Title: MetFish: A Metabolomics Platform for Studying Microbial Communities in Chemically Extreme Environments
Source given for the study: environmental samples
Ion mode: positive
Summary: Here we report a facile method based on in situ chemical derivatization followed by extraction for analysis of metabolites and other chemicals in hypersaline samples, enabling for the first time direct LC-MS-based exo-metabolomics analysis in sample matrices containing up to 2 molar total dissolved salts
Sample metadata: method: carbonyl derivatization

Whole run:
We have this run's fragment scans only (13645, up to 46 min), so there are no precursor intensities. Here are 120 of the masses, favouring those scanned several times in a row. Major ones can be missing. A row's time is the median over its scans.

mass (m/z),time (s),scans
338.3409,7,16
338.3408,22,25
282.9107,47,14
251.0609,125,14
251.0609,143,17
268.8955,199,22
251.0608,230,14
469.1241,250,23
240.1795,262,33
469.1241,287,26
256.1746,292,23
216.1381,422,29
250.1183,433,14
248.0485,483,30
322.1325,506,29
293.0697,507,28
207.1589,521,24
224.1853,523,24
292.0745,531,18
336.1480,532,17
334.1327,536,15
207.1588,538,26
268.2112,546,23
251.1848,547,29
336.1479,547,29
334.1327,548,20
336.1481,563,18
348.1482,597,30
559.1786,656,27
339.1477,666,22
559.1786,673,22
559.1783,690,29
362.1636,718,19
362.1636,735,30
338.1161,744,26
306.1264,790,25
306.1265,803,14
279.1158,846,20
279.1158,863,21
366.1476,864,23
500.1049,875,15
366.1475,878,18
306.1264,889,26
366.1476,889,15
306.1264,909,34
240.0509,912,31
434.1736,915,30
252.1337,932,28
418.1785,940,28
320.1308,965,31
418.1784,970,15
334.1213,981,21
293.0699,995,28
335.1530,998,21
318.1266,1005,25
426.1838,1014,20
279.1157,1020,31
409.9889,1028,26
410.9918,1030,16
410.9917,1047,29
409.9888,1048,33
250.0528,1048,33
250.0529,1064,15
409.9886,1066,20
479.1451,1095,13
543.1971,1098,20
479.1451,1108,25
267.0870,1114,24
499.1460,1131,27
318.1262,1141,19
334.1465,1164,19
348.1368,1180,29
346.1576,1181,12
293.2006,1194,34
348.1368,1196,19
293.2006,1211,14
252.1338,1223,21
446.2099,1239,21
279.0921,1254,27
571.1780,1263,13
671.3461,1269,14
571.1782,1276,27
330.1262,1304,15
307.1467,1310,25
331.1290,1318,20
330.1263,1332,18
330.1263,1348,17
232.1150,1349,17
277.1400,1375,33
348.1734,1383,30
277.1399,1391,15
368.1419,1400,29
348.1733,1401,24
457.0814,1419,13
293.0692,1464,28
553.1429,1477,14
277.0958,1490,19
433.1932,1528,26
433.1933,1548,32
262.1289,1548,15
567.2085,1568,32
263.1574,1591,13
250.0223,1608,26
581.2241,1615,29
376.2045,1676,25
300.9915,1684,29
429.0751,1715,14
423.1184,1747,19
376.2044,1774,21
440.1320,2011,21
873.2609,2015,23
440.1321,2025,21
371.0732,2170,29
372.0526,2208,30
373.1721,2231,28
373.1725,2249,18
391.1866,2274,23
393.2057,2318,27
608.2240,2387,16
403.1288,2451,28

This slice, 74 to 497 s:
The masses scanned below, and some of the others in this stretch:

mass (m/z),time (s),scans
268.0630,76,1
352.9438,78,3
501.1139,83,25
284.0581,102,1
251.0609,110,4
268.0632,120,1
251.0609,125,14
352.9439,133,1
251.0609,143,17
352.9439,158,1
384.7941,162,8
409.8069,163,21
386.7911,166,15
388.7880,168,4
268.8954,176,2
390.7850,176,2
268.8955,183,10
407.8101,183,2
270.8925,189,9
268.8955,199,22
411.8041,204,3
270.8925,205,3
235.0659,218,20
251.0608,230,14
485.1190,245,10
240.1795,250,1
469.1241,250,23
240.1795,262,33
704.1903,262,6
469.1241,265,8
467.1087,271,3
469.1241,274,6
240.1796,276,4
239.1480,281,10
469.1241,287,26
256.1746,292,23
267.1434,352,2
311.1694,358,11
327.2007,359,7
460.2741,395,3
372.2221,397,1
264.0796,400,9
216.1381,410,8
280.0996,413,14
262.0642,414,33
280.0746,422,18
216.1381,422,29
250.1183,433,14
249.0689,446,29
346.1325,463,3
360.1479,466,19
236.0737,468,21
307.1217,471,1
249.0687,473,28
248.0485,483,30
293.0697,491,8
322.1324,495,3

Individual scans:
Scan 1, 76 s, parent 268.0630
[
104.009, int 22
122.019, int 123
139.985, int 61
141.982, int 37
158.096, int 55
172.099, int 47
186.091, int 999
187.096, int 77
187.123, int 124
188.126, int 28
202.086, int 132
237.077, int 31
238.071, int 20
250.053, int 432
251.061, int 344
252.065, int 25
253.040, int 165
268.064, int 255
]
Ion C12H14NO4S+, likely [M+H]+ of C12H13NO4S; structure open. Likely class: Naphthalenes.
Possible structures for C12H13NO4S [M+H]+ (probability):
  0.34 5-(dimethylamino)-1-hydroxynaphthalene-2-sulfonic acid, CN(C)c1cccc2c(O)c(S(=O)(=O)O)ccc12
  0.03 6-(dimethylamino)-4-hydroxynaphthalene-2-sulfonic acid, CN(C)c1ccc2cc(S(=O)(=O)O)cc(O)c2c1
  0.63 other
Assigned peaks:
  158.096: C11H12N+
  186.091: C12H12NO+ loss of H2O3S
  202.086: C12H12NO2+ loss of H2O2S
  250.053: C12H12NO3S+ loss of H2O
  268.064: C12H14NO4S+ precursor

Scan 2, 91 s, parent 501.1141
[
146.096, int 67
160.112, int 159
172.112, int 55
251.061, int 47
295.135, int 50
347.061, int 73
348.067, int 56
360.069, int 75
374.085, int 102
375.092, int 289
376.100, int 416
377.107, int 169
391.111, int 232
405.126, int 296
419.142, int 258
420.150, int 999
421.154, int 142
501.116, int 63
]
Best ion formula, uncertain: C24H25N2O6S2+.
Assigned peaks:
  146.096: C10H12N+
  160.112: C11H14N+
  172.112: C12H14N+
  360.069: C21H14NO3S+
  374.085: C22H16NO3S+
  376.100: C22H18NO3S+
  391.111: C22H19N2O3S+
  405.126: C23H21N2O3S+ loss of CH4O3S
  419.142: C24H23N2O3S+ loss of H2O3S
  420.150: C24H22NO6+ loss of H3NS2
  501.116: C24H25N2O6S2+ precursor

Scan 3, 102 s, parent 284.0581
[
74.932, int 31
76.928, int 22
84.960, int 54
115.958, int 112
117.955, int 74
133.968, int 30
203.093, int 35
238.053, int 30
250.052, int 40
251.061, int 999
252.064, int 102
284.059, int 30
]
Tentative formulas, best first: C12H14NO5S+, score 0.43. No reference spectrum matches.

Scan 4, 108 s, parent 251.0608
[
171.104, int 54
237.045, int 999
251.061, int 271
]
Best ion formula, uncertain: C10H11N4O2S+.
Assigned peaks:
  237.045: C9H9N4O2S+ loss of CH2
  251.061: C10H11N4O2S+ precursor

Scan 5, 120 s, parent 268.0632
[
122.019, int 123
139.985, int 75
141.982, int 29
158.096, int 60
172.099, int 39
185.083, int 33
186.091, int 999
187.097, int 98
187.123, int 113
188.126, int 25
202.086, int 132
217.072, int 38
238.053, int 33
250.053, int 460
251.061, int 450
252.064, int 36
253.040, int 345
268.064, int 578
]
Ion C12H14NO4S+, likely [M+H]+ of C12H13NO4S; structure open. Likely class: Naphthalenes.
Possible structures for C12H13NO4S [M+H]+ (probability):
  0.34 5-(dimethylamino)-1-hydroxynaphthalene-2-sulfonic acid, CN(C)c1cccc2c(O)c(S(=O)(=O)O)ccc12
  0.03 6-(dimethylamino)-4-hydroxynaphthalene-2-sulfonic acid, CN(C)c1ccc2cc(S(=O)(=O)O)cc(O)c2c1
  0.63 other
Assigned peaks:
  158.096: C11H12N+
  186.091: C12H12NO+ loss of H2O3S
  202.086: C12H12NO2+ loss of H2O2S
  250.053: C12H12NO3S+ loss of H2O
  268.064: C12H14NO4S+ precursor

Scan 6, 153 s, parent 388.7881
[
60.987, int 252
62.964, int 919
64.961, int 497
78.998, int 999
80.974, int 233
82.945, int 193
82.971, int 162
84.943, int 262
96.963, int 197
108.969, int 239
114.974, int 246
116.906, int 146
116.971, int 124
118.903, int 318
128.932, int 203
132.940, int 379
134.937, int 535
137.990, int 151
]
Likely inorganic or metal-containing ion.

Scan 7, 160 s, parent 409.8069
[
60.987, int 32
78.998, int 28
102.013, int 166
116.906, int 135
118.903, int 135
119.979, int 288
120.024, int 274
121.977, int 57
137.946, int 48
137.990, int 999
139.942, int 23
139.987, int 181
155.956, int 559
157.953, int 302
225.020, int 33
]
Likely inorganic or metal-containing ion.

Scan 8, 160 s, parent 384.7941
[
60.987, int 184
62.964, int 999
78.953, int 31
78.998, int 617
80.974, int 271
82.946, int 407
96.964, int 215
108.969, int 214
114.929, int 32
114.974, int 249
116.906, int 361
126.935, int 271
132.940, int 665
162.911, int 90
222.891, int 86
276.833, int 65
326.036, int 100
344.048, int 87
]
Likely inorganic or metal-containing ion.

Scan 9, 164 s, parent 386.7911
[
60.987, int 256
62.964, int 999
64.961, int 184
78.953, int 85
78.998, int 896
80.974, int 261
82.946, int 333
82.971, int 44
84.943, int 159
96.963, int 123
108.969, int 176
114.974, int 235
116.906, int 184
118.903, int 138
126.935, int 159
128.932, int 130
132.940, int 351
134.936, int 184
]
Likely inorganic or metal-containing ion.

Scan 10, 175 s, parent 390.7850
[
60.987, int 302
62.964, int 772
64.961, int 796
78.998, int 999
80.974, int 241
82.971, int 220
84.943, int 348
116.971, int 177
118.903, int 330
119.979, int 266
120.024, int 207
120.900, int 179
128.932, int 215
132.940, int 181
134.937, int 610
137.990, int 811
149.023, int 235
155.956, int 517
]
Likely inorganic or metal-containing ion.

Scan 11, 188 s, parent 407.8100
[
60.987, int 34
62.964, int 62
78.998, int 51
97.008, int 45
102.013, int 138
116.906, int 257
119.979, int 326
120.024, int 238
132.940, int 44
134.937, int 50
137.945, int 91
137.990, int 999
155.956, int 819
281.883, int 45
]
Likely inorganic or metal-containing ion.

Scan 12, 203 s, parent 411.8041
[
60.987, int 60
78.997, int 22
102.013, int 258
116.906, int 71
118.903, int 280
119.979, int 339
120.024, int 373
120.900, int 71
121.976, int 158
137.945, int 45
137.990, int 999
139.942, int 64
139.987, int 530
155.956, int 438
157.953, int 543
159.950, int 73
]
Likely inorganic or metal-containing ion.

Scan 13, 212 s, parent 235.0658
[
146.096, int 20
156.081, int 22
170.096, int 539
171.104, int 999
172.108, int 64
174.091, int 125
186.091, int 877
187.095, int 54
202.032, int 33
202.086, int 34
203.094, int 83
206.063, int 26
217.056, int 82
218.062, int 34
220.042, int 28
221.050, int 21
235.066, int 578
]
Probably not a sample metabolite as such: calcium adduct ion, CaC6H17N3O2S+.

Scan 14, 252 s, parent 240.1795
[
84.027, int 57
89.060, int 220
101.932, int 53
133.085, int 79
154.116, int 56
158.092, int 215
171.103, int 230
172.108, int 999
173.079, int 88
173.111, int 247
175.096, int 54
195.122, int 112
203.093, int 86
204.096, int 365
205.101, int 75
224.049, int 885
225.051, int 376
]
Best ion formula, uncertain: C10H26NO5+.

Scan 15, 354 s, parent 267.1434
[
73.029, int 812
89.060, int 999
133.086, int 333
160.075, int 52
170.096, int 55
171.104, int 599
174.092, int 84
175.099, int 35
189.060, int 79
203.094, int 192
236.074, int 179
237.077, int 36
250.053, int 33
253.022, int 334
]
Best ion formula, uncertain: C11H23O7+. The call may need more than this one scan.
Assigned peaks:
  73.029: C3H5O2+
  89.060: C4H9O2+
  133.086: C6H13O3+

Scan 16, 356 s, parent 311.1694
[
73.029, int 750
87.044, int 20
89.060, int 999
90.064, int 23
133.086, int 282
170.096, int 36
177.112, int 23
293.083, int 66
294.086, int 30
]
Likely O=COCCOCCOCCOCCOCCOCCO (C13H26O8, [M+H]+). Likely class: Carboxylic acids and derivatives.
Possible structures for C13H26O8 [M+H]+ (probability):
  0.71 O=COCCOCCOCCOCCOCCOCCO
  0.03 O=C(O)CCOCCOCCOCCOCCOCCO
  0.26 other
Assigned peaks:
  73.029: C3H5O2+
  89.060: C4H9O2+
  133.086: C6H13O3+

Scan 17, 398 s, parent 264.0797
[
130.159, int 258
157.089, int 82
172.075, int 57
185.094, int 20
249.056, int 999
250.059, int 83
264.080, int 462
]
Ion C12H14N3O2S+, likely [M+H]+ of C12H13N3O2S; structure open. Likely class: Naphthalenes.
Possible structures for C12H13N3O2S [M+H]+ (probability):
  0.13 CN(C)c1cccc2c(S(=O)(=O)N=N)cccc12 (in silico)
  0.87 other
Assigned peaks:
  172.075: C11H10NO+ loss of CH4N2OS
  264.080: C12H14N3O2S+ precursor

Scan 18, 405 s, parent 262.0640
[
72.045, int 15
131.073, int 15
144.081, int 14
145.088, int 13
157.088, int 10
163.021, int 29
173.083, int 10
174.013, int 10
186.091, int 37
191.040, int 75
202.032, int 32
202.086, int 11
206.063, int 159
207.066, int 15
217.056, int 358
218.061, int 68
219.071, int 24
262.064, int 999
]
Tentative formulas, best first: C12H12N3O2S+, score 0.78. The first would be C12H11N3O2S as [M+H]+. Under C12H12N3O2S+: fragments: 206.063 C11H12NOS+, 202.032 C11H8NOS+, 186.091 C12H12NO+, 163.021 C9H7OS+, 72.045 C3H6NO+. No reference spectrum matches.

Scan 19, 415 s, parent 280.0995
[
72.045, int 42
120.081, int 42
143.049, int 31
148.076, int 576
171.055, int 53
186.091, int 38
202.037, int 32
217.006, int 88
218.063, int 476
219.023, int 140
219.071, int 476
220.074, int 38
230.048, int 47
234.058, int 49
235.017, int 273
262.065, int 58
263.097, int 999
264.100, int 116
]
Ion C14H18NO3S+, likely [M+H]+ of C14H17NO3S; structure open. This scan alone may not settle the call.
Assigned peaks:
  72.045: C3H6NO+
  120.081: C8H10N+
  148.076: C9H10NO+
  218.063: C12H12NOS+ loss of C2H6O2
  234.058: C12H12NO2S+ loss of C2H6O

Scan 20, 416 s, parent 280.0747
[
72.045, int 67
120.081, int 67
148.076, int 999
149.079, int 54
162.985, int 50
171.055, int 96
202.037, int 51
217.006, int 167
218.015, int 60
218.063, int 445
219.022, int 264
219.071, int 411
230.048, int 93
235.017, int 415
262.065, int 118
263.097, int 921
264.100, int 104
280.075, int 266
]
Best ion formula, uncertain: C12H14N3O3S+.
Assigned peaks:
  72.045: C3H6NO+
  120.081: C8H10N+
  148.076: C9H10NO+
  171.055: C10H7N2O+
  219.022: C10H7N2O2S+ loss of C2H7NO
  235.017: C10H7N2O3S+ loss of C2H7N
  262.065: C12H12N3O2S+ loss of H2O
  280.075: C12H14N3O3S+ precursor

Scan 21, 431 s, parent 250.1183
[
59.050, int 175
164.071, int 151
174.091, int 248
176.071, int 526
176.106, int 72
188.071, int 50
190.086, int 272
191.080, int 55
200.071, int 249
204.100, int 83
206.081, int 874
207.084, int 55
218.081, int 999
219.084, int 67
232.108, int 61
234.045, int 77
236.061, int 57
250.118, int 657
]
Ion C12H16N3O3+, likely [M+H]+ of C12H15N3O3; structure open.
Assigned peaks:
  59.050: C3H7O+
  164.071: C9H10NO2+ loss of C3H6N2O
  176.071: C10H10NO2+ loss of C2H6N2O
  176.106: C11H14NO+ loss of CH2N2O2
  188.071: C11H10NO2+ loss of CH6N2O
  190.086: C11H12NO2+ loss of CH4N2O
  206.081: C11H12NO3+ loss of CH4N2
  232.108: C12H14N3O2+ loss of H2O
  250.118: C12H16N3O3+ precursor

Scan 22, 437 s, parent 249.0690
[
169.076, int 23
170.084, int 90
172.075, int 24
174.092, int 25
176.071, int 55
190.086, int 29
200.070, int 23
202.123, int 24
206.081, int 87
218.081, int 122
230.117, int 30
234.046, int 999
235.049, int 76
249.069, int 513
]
Ion C12H13N2O2S+, likely [M+H]+ of C12H12N2O2S; structure open.
Assigned peaks:
  176.071: C10H10NO2+ loss of C2H3NS
  249.069: C12H13N2O2S+ precursor

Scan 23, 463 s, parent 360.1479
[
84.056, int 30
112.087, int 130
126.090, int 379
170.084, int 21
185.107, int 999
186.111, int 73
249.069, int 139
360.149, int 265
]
No formula scored well. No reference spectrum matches.

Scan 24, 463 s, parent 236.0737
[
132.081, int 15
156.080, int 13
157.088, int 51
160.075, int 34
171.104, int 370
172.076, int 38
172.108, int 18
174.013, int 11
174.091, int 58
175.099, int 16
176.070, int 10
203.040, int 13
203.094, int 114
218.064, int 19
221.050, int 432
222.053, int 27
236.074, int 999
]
Tentatively 5-(dimethylamino)naphthalene-1-sulfinic acid, CN(C)c1cccc2c(S(=O)O)cccc12 (C12H13NO2S, [M+H]+). Likely class: Naphthalenes.
Possible structures for C12H13NO2S [M+H]+ (probability):
  0.54 5-(dimethylamino)naphthalene-1-sulfinic acid, CN(C)c1cccc2c(S(=O)O)cccc12
  0.46 other
Assigned peaks:
  160.075: C10H10NO+ loss of C2H4OS
  172.076: C11H10NO+ loss of CH4OS
  218.064: C12H12NOS+ loss of H2O

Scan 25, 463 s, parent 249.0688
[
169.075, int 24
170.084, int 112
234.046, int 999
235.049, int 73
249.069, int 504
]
Ion C12H13N2O2S+, likely [M+H]+ of C12H12N2O2S; structure open.

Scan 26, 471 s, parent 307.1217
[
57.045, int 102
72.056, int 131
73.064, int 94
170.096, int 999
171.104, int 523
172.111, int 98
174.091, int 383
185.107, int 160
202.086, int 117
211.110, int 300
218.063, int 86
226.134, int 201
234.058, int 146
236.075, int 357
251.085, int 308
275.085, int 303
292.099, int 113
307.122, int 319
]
Tentative formulas, best first: C14H19N4O2S+, score 0.60; C16H20ClN2O2+, score 0.18. The first would be C14H18N4O2S as [M+H]+. Under C14H19N4O2S+: fragment formulas: 251.085 C12H15N2O2S+, 234.058 C12H12NO2S+, 226.134 C14H16N3+, 218.063 C12H12NOS+, 185.107 C12H13N2+, 172.111 C12H14N+, 170.096 C12H12N+, 73.064 C4H9O+, 57.045 C2H5N2+. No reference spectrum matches.

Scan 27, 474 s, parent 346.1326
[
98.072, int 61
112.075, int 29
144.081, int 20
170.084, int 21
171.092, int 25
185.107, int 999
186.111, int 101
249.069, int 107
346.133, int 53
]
Best ion formula, uncertain: C16H20N5O2S+.
Assigned peaks:
  98.072: C4H8N3+
  185.107: C12H13N2+
  249.069: C12H13N2O2S+ loss of C4H7N3
  346.133: C16H20N5O2S+ precursor

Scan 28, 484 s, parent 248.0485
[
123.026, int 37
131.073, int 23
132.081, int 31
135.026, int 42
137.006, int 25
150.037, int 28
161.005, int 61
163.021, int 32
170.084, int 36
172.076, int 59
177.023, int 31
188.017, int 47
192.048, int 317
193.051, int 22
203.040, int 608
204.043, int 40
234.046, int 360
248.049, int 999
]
Tentative formulas, best first: C11H10N3O2S+, score 0.85. The first would be C11H9N3O2S as [M+H]+. Under C11H10N3O2S+: peaks explained: 192.048 C10H10NOS+, 188.017 C10H6NOS+, 172.076 C11H10NO+, 163.021 C9H7OS+, 161.005 C9H5OS+, 150.037 C8H8NS+, 137.006 C7H5OS+, 135.026 C8H7S+, 132.081 C9H10N+, 123.026 C7H7S+. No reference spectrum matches.

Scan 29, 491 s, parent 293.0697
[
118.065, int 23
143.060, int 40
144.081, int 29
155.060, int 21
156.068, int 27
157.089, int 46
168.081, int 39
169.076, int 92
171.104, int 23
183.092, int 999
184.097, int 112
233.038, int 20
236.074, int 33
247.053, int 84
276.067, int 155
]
Ion C12H13N4O3S+, likely [M+H]+ of C12H12N4O3S; structure open. Much of the strong signal is not assigned to this ion.

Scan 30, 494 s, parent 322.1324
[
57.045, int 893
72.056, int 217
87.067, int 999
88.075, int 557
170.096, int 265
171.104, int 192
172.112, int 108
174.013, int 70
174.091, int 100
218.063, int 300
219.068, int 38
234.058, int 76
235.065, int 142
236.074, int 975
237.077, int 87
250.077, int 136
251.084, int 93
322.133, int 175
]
Tentatively CN=C(N)NNS(=O)(=O)c1cccc2c(N(C)C)cccc12 or a related isomer (C14H19N5O2S, [M+H]+). Likely class: Naphthalenes.
Possible structures for C14H19N5O2S [M+H]+ (probability):
  0.37 CN=C(N)NNS(=O)(=O)c1cccc2c(N(C)C)cccc12
  0.05 CC(=NN)NNS(=O)(=O)c1cccc2c(N(C)C)cccc12 (in silico)
  0.58 other
Assigned peaks:
  57.045: C2H5N2+
  170.096: C12H12N+
  172.112: C12H14N+
  218.063: C12H12NOS+
  235.065: C10H11N4OS+ loss of C4H9NO
  250.077: C10H12N5OS+ loss of C4H8O
  251.084: C12H15N2O2S+ loss of C2H5N3
  322.133: C14H20N5O2S+ precursor

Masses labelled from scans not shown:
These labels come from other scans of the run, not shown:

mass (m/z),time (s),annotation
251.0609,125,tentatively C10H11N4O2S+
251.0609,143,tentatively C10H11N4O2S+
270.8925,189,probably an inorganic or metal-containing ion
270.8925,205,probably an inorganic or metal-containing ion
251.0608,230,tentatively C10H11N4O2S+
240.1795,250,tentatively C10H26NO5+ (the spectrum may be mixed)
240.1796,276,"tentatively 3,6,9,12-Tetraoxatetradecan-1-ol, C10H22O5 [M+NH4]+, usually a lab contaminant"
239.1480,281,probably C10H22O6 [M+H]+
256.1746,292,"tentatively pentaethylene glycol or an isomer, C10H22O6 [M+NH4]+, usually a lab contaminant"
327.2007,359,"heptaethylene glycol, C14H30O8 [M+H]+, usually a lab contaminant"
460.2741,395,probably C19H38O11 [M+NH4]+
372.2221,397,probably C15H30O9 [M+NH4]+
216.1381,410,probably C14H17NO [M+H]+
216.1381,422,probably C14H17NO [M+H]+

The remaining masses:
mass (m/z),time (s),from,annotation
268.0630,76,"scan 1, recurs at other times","probably C12H13NO4S [M+H]+ (perhaps background, or a peak's tail)"
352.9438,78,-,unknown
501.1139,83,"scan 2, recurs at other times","tentatively C24H25N2O6S2+ (perhaps background, or a peak's tail)"
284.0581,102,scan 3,unknown
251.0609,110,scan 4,tentatively C10H11N4O2S+
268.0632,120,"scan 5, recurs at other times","probably C12H13NO4S [M+H]+ (perhaps background, or a peak's tail)"
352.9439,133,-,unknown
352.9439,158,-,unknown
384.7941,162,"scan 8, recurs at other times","probably an inorganic or metal-containing ion (perhaps background, or a peak's tail)"
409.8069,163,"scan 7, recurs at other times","probably an inorganic or metal-containing ion (perhaps background, or a peak's tail)"
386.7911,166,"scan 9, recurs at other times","probably an inorganic or metal-containing ion (perhaps background, or a peak's tail)"
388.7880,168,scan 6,probably an inorganic or metal-containing ion
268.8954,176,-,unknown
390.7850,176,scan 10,probably an inorganic or metal-containing ion
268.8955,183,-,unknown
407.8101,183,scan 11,probably an inorganic or metal-containing ion
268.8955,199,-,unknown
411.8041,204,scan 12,probably an inorganic or metal-containing ion
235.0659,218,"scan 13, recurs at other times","probably a calcium adduct ion (perhaps background, or a peak's tail)"
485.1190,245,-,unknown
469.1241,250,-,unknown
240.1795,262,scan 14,tentatively C10H26NO5+
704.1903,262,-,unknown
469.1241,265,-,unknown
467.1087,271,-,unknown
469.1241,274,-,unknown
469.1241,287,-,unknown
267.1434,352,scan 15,tentatively C11H23O7+
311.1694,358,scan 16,"likely O=COCCOCCOCCOCCOCCOCCO, C13H26O8 [M+H]+, usually a lab contaminant"
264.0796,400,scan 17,probably C12H13N3O2S [M+H]+
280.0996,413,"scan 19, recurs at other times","probably C14H17NO3S [M+H]+ (perhaps background, or a peak's tail)"
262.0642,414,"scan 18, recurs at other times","unknown (perhaps background, or a peak's tail)"
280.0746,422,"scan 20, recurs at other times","tentatively C12H14N3O3S+ (perhaps background, or a peak's tail)"
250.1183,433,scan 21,probably C12H15N3O3 [M+H]+
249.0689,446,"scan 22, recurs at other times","probably C12H12N2O2S [M+H]+ (perhaps background, or a peak's tail)"
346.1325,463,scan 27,tentatively C16H20N5O2S+
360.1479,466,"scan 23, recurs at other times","unknown (perhaps background, or a peak's tail)"
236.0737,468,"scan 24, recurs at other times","tentatively 5-(dimethylamino)naphthalene-1-sulfinic acid, C12H13NO2S [M+H]+ (perhaps background, or a peak's tail)"
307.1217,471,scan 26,unknown
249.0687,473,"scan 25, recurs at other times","probably C12H12N2O2S [M+H]+ (perhaps background, or a peak's tail)"
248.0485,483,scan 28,unknown
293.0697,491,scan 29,probably C12H12N4O3S [M+H]+ (the spectrum may be mixed)
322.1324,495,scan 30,"tentatively CN=C(N)NNS(=O)(=O)c1cccc2c(N(C)C)cccc12 or an isomer, C14H19N5O2S [M+H]+"